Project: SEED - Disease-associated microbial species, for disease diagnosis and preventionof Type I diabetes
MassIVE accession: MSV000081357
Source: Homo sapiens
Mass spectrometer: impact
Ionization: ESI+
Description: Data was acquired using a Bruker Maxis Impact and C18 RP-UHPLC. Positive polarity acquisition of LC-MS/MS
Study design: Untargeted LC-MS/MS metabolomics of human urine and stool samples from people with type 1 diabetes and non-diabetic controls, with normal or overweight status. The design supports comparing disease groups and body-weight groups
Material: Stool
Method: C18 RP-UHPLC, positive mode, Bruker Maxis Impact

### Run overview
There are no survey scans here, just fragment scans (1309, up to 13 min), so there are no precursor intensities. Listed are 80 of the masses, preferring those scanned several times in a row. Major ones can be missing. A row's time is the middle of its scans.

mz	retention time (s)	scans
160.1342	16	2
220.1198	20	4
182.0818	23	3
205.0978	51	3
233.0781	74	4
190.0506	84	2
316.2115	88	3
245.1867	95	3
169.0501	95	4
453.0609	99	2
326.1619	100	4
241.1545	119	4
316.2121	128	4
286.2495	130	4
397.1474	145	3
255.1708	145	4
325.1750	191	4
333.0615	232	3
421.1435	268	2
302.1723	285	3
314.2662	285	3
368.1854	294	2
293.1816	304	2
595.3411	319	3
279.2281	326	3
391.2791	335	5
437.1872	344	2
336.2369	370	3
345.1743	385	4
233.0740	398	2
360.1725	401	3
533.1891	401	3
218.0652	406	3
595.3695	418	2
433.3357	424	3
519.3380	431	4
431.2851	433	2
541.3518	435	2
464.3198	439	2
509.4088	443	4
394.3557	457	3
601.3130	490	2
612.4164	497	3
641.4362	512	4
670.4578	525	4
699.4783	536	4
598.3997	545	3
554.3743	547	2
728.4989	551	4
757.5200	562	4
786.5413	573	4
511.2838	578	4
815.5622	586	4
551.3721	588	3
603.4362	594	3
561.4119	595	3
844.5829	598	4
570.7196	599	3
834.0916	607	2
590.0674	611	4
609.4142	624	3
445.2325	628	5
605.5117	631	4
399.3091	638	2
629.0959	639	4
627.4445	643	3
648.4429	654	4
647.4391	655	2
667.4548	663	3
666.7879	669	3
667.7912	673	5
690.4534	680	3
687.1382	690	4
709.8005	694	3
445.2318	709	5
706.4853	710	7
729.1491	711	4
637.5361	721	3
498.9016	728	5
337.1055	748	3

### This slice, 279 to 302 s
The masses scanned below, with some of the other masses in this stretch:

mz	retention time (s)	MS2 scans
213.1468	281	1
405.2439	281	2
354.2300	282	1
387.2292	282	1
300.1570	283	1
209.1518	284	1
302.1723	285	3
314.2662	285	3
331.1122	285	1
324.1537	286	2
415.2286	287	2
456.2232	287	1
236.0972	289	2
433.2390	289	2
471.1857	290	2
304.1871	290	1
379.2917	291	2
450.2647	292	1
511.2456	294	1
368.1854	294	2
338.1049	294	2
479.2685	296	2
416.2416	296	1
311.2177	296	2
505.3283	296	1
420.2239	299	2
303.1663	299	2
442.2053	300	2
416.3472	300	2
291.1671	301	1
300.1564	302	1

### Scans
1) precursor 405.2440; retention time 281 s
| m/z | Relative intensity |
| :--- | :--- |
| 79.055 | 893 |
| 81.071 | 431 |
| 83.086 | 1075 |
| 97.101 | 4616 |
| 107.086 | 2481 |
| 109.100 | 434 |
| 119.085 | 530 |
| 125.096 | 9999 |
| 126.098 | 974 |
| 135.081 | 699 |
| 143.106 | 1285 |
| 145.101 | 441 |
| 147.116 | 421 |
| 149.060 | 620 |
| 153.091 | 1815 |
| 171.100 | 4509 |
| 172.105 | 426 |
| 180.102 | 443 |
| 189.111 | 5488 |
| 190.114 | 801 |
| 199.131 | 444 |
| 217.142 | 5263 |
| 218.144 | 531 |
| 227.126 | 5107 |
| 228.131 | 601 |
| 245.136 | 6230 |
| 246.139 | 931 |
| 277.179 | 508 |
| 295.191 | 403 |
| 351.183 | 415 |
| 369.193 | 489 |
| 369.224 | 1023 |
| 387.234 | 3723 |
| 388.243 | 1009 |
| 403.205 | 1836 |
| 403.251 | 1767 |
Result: Best ion formula, uncertain: C20H37O8+.
Peak formulas, by exact mass: 387.234 C20H35O7+; 369.224 C20H33O6+; 295.191 C17H27O4+; 277.179 C17H25O3+; 245.136 C12H21O5+; 227.126 C12H19O4+; 217.142 C11H21O4+; 199.131 C11H19O3+; 189.111 C9H17O4+; 171.100 C9H15O3+; 153.091 C9H13O2+; 149.060 C9H9O2+; 147.116 C11H15+; 145.101 C11H13+; 143.106 C8H15O2+; 135.081 C9H11O+; 125.096 C8H13O+; 119.085 C9H11+; 109.100 C8H13+; 107.086 C8H11+; 97.101 C7H13+; 83.086 C6H11+; 81.071 C6H9+; 79.055 C6H7+

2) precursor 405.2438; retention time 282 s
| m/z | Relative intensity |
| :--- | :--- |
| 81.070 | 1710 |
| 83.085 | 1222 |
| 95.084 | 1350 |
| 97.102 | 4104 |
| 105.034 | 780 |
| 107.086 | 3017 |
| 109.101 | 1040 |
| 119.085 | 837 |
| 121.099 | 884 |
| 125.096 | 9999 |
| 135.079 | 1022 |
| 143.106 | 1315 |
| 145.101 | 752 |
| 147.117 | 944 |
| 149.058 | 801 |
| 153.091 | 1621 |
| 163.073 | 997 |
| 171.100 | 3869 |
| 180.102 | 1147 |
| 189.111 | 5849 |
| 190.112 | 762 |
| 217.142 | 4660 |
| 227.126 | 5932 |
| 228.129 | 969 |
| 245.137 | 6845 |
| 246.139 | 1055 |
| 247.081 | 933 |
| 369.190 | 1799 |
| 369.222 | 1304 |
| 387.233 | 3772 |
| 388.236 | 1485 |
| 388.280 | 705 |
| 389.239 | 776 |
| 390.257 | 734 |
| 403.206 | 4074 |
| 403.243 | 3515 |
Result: Best ion formula, uncertain: C20H37O8+.
Peak formulas, by exact mass: 247.081 C10H15O7+; 245.137 C12H21O5+; 227.126 C12H19O4+; 217.142 C11H21O4+; 189.111 C9H17O4+; 171.100 C9H15O3+; 153.091 C9H13O2+; 149.058 C9H9O2+; 147.117 C11H15+; 145.101 C11H13+; 143.106 C8H15O2+; 125.096 C8H13O+; 119.085 C9H11+; 109.101 C8H13+; 107.086 C8H11+; 105.034 C7H5O+; 97.102 C7H13+; 95.084 C7H11+; 83.085 C6H11+; 81.070 C6H9+

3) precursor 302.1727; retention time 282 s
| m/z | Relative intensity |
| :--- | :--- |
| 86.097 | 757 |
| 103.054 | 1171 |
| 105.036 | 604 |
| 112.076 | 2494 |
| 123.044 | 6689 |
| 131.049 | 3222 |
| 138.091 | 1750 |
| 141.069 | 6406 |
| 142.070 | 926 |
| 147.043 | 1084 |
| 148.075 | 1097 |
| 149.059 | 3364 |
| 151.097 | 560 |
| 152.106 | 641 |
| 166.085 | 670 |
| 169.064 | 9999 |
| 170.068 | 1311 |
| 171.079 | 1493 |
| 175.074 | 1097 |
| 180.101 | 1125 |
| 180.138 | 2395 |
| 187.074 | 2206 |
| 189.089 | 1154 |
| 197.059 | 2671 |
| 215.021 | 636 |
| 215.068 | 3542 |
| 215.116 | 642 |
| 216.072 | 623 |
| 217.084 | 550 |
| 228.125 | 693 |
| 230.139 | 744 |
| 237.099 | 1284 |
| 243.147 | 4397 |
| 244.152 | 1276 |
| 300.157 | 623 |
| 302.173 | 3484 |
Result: Ion C18H24NO3+, likely [M+H]+ of C18H23NO3; structure open. (p = 0.84).
Ranked candidates for C18H23NO3 [M+H]+: O=C(C=CC=CCCc1ccc(O)c(O)c1)N1CCCCC1 (in silico), p=17%; none of these, p=83%
Peak formulas, by exact mass: 302.173 precursor; 217.084 C13H13O3+; 215.068 C13H11O3+; 189.089 C12H13O2+; 187.074 C12H11O2+; 180.138 C11H18NO+; 180.101 C10H14NO2+; 175.074 C11H11O2+; 171.079 C12H11O+; 169.064 C12H9O+; 166.085 C9H12NO2+; 152.106 C9H14NO+; 149.059 C9H9O2+; 148.075 C9H10NO+; 147.043 C9H7O2+; 141.069 C11H9+; 138.091 C8H12NO+; 131.049 C9H7O+; 123.044 C7H7O2+; 112.076 C6H10NO+; 103.054 C8H7+; 86.097 C5H12N+

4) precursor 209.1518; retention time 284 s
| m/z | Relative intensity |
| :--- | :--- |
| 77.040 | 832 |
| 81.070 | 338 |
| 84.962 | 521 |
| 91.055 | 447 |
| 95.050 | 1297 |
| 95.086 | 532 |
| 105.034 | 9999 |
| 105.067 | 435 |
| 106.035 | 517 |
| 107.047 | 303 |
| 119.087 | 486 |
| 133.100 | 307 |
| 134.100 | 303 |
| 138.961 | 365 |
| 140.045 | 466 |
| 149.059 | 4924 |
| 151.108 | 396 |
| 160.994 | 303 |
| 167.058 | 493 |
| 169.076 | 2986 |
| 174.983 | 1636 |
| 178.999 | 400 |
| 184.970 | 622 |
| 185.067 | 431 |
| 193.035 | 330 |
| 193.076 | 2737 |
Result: Ion formula C13H21O2+; adduct and structure open. This scan alone may not settle the call. Some main peaks are unassigned, so the spectrum may be mixed.

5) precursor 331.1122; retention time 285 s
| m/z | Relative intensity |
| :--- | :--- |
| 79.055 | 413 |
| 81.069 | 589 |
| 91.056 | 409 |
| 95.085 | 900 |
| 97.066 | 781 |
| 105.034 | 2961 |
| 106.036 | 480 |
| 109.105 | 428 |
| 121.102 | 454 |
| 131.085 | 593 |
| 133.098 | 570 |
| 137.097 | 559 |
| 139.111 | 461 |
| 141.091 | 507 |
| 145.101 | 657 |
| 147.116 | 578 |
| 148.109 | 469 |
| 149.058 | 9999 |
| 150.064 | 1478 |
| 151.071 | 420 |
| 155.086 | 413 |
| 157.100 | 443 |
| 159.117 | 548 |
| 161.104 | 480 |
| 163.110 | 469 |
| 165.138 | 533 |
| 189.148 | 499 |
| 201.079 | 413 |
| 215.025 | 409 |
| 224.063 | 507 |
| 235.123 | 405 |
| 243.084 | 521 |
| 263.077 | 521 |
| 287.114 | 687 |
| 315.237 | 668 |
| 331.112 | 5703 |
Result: Ion C16H20NaO6+, likely [M+Na]+ of C16H20O6; structure open. This scan alone may not settle the call. (p = 0.72).
Ranked candidates for C16H20O6 [M+Na]+: 2-[2-(2-prop-2-enoyloxyethoxy)ethoxy]ethyl benzoate, C=CC(=O)OCCOCCOCCOC(=O)c1ccccc1, p=7%; CCOC(=O)CC1(C2(c3ccccc3)OCCO2)OCCO1, p=6%; none of these, p=87%
Peak formulas, by exact mass: 331.112 precursor; 163.110 C9H16NaO+; 159.117 C12H15+; 155.086 C12H11+; 151.071 C7H12NaO2+; 137.097 C9H13O+; 121.102 C9H13+; 105.034 C7H5O+; 97.066 C6H9O+; 95.085 C7H11+; 91.056 C7H7+; 79.055 C6H7+

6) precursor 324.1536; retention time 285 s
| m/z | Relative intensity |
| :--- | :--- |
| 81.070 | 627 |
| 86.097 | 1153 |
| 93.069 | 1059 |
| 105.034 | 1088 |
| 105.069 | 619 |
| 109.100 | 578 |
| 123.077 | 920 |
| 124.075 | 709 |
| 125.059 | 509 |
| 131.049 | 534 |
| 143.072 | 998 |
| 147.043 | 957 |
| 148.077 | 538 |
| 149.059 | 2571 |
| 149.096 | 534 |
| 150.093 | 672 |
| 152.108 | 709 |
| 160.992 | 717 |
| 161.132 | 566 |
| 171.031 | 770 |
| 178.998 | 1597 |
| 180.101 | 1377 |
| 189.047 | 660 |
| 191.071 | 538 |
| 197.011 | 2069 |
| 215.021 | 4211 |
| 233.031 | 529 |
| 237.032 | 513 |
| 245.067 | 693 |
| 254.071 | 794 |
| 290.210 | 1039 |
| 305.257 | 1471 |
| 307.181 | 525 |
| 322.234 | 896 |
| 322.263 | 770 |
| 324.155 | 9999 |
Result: Appears at about the same time as scan 3, and the two masses fit one molecule, C18H23NO3, as [M+H]+ there and [M+Na]+ here. That would make the ion C18H23NNaO3+.
Peak formulas, by exact mass: 324.155 precursor; 191.071 C11H11O3+; 152.108 C9H14NO+; 150.093 C9H12NO+; 149.096 C10H13O+; 148.077 C9H10NO+; 143.072 C7H11O3+; 131.049 C9H7O+; 123.077 C6H12NaO+; 105.034 C7H5O+; 86.097 C5H12N+; 81.070 C6H9+

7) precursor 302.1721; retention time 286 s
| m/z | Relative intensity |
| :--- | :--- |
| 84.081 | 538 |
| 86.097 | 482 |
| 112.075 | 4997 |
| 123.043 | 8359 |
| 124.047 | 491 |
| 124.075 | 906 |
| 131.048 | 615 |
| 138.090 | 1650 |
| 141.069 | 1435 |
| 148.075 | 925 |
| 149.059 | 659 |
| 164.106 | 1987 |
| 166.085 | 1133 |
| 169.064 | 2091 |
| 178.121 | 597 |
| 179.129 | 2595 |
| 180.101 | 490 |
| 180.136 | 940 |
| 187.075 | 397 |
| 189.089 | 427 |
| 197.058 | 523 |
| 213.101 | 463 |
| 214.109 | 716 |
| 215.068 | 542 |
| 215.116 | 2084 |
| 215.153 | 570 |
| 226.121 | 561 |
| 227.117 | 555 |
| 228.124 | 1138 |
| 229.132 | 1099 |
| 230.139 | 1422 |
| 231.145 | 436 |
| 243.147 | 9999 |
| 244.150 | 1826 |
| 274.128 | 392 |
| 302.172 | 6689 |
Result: Ion C18H24NO3+, likely [M+H]+ of C18H23NO3; structure open. (p = 0.88).
Ranked candidates for C18H23NO3 [M+H]+: O=C(C=CC=CCCc1ccc(O)c(O)c1)N1CCCCC1 (in silico), p=17%; none of these, p=83%
Peak formulas, by exact mass: 302.172 precursor; 226.121 C15H16NO+; 215.068 C13H11O3+; 180.101 C10H14NO2+; 178.121 C11H16NO+; 169.064 C12H9O+; 166.085 C9H12NO2+; 164.106 C10H14NO+; 149.059 C9H9O2+; 148.075 C9H10NO+; 141.069 C11H9+; 138.090 C8H12NO+; 131.048 C9H7O+; 124.075 C7H10NO+; 123.043 C7H7O2+; 112.075 C6H10NO+; 86.097 C5H12N+; 84.081 C5H10N+

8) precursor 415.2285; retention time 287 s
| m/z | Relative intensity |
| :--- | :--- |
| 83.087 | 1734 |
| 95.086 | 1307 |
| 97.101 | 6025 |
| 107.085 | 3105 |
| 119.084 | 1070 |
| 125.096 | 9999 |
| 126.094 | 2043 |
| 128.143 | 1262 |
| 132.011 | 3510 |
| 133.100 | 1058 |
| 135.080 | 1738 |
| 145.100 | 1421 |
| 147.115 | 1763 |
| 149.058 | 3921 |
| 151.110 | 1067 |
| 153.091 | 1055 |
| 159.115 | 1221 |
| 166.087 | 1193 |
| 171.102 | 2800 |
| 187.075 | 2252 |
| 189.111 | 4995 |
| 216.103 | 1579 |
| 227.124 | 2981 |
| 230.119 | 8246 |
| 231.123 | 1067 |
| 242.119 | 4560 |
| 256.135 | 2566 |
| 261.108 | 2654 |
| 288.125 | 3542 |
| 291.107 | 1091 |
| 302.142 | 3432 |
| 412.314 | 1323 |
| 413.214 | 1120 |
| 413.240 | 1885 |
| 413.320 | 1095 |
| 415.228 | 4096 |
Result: Best ion formula, uncertain: C21H35O8+. This scan alone may not settle the call.

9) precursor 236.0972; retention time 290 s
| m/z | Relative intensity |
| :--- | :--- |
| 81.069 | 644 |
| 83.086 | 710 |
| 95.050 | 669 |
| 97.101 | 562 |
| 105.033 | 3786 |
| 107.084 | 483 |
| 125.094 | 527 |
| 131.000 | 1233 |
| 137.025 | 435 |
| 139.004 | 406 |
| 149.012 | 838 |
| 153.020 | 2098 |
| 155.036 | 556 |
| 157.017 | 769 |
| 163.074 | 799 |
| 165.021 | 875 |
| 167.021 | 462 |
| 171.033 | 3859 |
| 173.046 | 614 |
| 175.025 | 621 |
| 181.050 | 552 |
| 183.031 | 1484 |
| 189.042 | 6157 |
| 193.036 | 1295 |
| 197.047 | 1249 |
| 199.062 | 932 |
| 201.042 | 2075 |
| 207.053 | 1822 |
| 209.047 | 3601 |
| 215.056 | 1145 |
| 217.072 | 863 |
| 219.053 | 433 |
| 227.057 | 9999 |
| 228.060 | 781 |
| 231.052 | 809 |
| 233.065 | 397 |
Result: Reads as calcium adduct ion (CaC11H18NO2+). (p = 0.69)

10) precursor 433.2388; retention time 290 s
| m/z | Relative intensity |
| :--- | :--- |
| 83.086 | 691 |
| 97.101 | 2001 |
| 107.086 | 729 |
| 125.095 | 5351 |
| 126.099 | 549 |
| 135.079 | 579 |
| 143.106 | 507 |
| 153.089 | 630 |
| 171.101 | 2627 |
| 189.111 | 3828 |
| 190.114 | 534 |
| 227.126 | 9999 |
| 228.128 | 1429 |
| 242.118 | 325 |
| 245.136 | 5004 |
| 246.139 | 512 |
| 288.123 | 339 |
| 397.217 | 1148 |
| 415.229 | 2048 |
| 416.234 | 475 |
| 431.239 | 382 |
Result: Best ion formula, uncertain: C21H37O9+.
Peak formulas, by exact mass: 415.229 C21H35O8+; 245.136 C12H21O5+; 227.126 C12H19O4+; 189.111 C9H17O4+; 171.101 C9H15O3+; 153.089 C9H13O2+; 143.106 C8H15O2+; 135.079 C9H11O+; 125.095 C8H13O+; 107.086 C8H11+; 97.101 C7H13+; 83.086 C6H11+

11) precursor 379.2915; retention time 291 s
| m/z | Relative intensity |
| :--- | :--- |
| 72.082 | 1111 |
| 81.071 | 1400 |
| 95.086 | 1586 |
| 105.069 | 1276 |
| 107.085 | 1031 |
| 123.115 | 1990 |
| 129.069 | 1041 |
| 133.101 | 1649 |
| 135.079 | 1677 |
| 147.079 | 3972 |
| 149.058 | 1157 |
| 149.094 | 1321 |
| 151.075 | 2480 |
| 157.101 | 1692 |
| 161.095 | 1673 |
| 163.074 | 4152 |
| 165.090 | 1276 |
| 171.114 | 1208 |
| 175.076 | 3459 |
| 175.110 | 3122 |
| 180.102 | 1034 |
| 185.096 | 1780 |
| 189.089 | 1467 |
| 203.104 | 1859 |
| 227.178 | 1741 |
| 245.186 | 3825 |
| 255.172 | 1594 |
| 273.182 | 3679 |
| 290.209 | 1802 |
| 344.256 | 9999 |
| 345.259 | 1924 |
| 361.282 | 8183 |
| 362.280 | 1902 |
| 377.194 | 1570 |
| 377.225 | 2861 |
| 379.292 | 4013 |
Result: Best ion formula, uncertain: C22H39N2O3+. This scan alone may not settle the call. (p = 0.66).
Peak formulas, by exact mass: 379.292 precursor; 361.282 C22H37N2O2+; 344.256 C22H34NO2+; 290.209 C18H28NO2+; 255.172 C13H23N2O3+; 245.186 C12H25N2O3+; 227.178 C12H23N2O2+; 189.089 C12H13O2+; 185.096 C13H13O+; 180.102 C10H14NO2+; 175.110 C12H15O+; 175.076 C11H11O2+; 171.114 C8H15N2O2+; 165.090 C10H13O2+; 163.074 C10H11O2+; 161.095 C11H13O+; 157.101 C12H13+; 151.075 C9H11O2+; 149.094 C5H13N2O3+; 147.079 C10H11O+; 135.079 C9H11O+; 133.101 C10H13+; 129.069 C10H9+; 123.115 C9H15+; 107.085 C8H11+; 105.069 C8H9+; 95.086 C7H11+; 81.071 C6H9+; 72.082 C4H10N+

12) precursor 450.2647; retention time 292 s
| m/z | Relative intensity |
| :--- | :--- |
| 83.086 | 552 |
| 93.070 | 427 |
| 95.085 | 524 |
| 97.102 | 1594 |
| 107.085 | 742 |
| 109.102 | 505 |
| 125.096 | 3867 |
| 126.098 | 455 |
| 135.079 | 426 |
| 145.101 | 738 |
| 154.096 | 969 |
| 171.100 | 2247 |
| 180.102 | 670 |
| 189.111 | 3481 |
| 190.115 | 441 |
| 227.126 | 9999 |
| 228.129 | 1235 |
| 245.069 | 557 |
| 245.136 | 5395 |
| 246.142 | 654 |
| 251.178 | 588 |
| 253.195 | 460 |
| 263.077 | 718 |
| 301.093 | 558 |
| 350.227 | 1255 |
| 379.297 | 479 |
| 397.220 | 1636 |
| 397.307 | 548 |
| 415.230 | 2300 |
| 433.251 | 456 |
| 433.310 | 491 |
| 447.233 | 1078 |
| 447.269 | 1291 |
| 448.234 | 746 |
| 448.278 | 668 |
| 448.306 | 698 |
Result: Best ion formula, uncertain: C21H40NO9+.
Peak formulas, by exact mass: 415.230 C21H35O8+; 397.220 C21H33O7+; 263.077 C10H15O8+; 253.195 C19H25+; 245.136 C12H21O5+; 227.126 C12H19O4+; 189.111 C9H17O4+; 180.102 C10H14NO2+; 145.101 C11H13+; 135.079 C9H11O+; 125.096 C8H13O+; 109.102 C8H13+; 107.085 C8H11+; 97.102 C7H13+; 95.085 C7H11+; 93.070 C7H9+; 83.086 C6H11+

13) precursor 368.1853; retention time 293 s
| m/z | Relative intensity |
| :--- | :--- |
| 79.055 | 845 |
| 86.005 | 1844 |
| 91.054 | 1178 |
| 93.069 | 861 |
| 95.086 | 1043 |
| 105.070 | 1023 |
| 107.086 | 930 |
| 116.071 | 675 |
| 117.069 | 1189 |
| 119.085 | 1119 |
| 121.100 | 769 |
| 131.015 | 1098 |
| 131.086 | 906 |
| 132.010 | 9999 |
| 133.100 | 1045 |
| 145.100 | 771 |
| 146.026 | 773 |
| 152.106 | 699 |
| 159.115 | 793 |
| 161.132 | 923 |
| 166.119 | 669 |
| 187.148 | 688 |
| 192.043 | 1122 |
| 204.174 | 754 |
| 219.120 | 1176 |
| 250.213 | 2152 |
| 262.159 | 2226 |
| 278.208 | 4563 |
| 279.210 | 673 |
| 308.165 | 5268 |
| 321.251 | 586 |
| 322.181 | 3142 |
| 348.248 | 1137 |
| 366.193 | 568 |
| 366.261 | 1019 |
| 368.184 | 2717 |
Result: Ion C19H30NO4S+, likely [M+H]+ of C19H29NO4S; structure open. This scan alone may not settle the call. (p = 0.76).
Peak formulas, by exact mass: 322.181 C18H28NO2S+; 308.165 C17H26NO2S+; 262.159 C19H20N+; 204.174 C14H22N+; 187.148 C14H19+; 161.132 C12H17+; 159.115 C12H15+; 152.106 C9H14NO+; 145.100 C11H13+; 133.100 C10H13+; 132.010 C4H6NO2S+; 131.086 C10H11+; 131.015 C5H7O2S+; 121.100 C9H13+; 119.085 C9H11+; 117.069 C9H9+; 116.071 C5H10NO2+; 107.086 C8H11+; 105.070 C8H9+; 95.086 C7H11+; 93.069 C7H9+; 91.054 C7H7+; 86.005 C3H4NS+; 79.055 C6H7+

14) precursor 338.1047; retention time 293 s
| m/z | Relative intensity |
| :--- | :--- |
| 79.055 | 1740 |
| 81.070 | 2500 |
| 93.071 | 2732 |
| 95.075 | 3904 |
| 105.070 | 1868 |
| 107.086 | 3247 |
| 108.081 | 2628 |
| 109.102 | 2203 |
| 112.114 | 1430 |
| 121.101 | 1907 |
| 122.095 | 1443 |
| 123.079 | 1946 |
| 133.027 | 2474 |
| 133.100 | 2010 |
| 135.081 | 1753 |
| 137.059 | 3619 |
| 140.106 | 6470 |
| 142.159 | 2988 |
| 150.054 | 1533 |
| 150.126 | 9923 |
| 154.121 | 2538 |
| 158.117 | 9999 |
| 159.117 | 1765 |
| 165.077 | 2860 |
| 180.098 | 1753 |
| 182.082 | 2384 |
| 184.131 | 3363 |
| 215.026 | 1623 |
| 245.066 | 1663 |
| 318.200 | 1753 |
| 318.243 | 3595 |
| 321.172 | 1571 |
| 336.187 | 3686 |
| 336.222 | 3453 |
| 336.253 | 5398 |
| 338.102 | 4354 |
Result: By mass alone: 112.114 C7H14N+, 107.086 C8H11+, 93.071 C7H9+, 79.055 C6H7+. No confident formula. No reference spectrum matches.

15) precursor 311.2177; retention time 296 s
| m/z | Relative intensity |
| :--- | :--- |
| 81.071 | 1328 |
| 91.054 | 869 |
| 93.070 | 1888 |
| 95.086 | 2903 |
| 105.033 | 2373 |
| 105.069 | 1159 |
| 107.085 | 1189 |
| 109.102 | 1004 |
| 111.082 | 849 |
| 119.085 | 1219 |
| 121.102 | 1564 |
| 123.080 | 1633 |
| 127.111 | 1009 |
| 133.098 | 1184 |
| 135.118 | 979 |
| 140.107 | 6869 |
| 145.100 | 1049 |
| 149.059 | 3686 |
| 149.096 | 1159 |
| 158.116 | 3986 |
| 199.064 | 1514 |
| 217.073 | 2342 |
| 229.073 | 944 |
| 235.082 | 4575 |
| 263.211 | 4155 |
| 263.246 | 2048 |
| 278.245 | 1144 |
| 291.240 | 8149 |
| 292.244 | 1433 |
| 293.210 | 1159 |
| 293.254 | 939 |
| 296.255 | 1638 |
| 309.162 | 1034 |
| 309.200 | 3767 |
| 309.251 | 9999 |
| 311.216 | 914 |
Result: Mass differences fit H2O to 293.210. By mass alone: 135.118 C10H15+, 121.102 C9H13+, 109.102 C8H13+, 81.071 C6H9+. No confident formula. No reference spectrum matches.

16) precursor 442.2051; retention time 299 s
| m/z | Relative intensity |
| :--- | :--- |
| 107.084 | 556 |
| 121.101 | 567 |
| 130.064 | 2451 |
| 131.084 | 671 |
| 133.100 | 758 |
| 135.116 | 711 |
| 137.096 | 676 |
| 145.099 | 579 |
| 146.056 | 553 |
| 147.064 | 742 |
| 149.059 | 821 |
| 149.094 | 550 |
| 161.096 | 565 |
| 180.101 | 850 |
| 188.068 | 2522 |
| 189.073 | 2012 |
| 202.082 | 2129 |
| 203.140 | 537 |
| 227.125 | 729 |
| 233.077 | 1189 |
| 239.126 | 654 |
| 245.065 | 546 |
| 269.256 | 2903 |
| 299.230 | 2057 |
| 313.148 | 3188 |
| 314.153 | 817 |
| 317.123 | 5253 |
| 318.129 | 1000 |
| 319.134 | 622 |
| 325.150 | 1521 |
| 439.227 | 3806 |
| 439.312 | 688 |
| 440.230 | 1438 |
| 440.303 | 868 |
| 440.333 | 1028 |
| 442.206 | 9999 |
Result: Mass differences fit C8H13NO5 to 239.126. No confident formula. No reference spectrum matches.

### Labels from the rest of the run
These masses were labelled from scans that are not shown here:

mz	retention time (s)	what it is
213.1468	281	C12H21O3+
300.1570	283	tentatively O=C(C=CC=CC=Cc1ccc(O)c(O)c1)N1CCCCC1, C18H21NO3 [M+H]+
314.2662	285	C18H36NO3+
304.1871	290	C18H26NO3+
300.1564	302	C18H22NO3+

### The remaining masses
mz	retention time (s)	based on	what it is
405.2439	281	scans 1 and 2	tentatively C20H37O8+
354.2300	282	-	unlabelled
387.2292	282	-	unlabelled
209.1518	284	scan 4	probably C13H21O2+ (the spectrum may be mixed)
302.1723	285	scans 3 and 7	probably C18H23NO3 [M+H]+
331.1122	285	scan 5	probably C16H20O6 [M+Na]+
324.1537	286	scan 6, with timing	probably [M+Na]+ of the molecule that gives 302.1723 (C18H23NO3)
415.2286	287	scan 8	tentatively C21H35O8+
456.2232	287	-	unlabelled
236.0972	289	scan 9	probably a calcium adduct ion
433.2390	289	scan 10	tentatively C21H37O9+
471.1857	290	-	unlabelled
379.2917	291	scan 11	tentatively C22H39N2O3+
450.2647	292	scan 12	tentatively C21H40NO9+
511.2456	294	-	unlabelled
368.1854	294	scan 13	probably C19H29NO4S [M+H]+
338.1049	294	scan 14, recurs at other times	unlabelled (perhaps background, or a peak's tail)
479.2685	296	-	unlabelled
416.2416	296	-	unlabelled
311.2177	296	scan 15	unlabelled
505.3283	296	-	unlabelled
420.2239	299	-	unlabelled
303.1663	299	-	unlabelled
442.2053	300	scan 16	unlabelled
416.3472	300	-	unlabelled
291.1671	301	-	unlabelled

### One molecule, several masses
- At 285 s, 2 masses probably come from one molecule, C18H23NO3: 302.1723 [M+H]+ and 324.1537 [M+Na]+.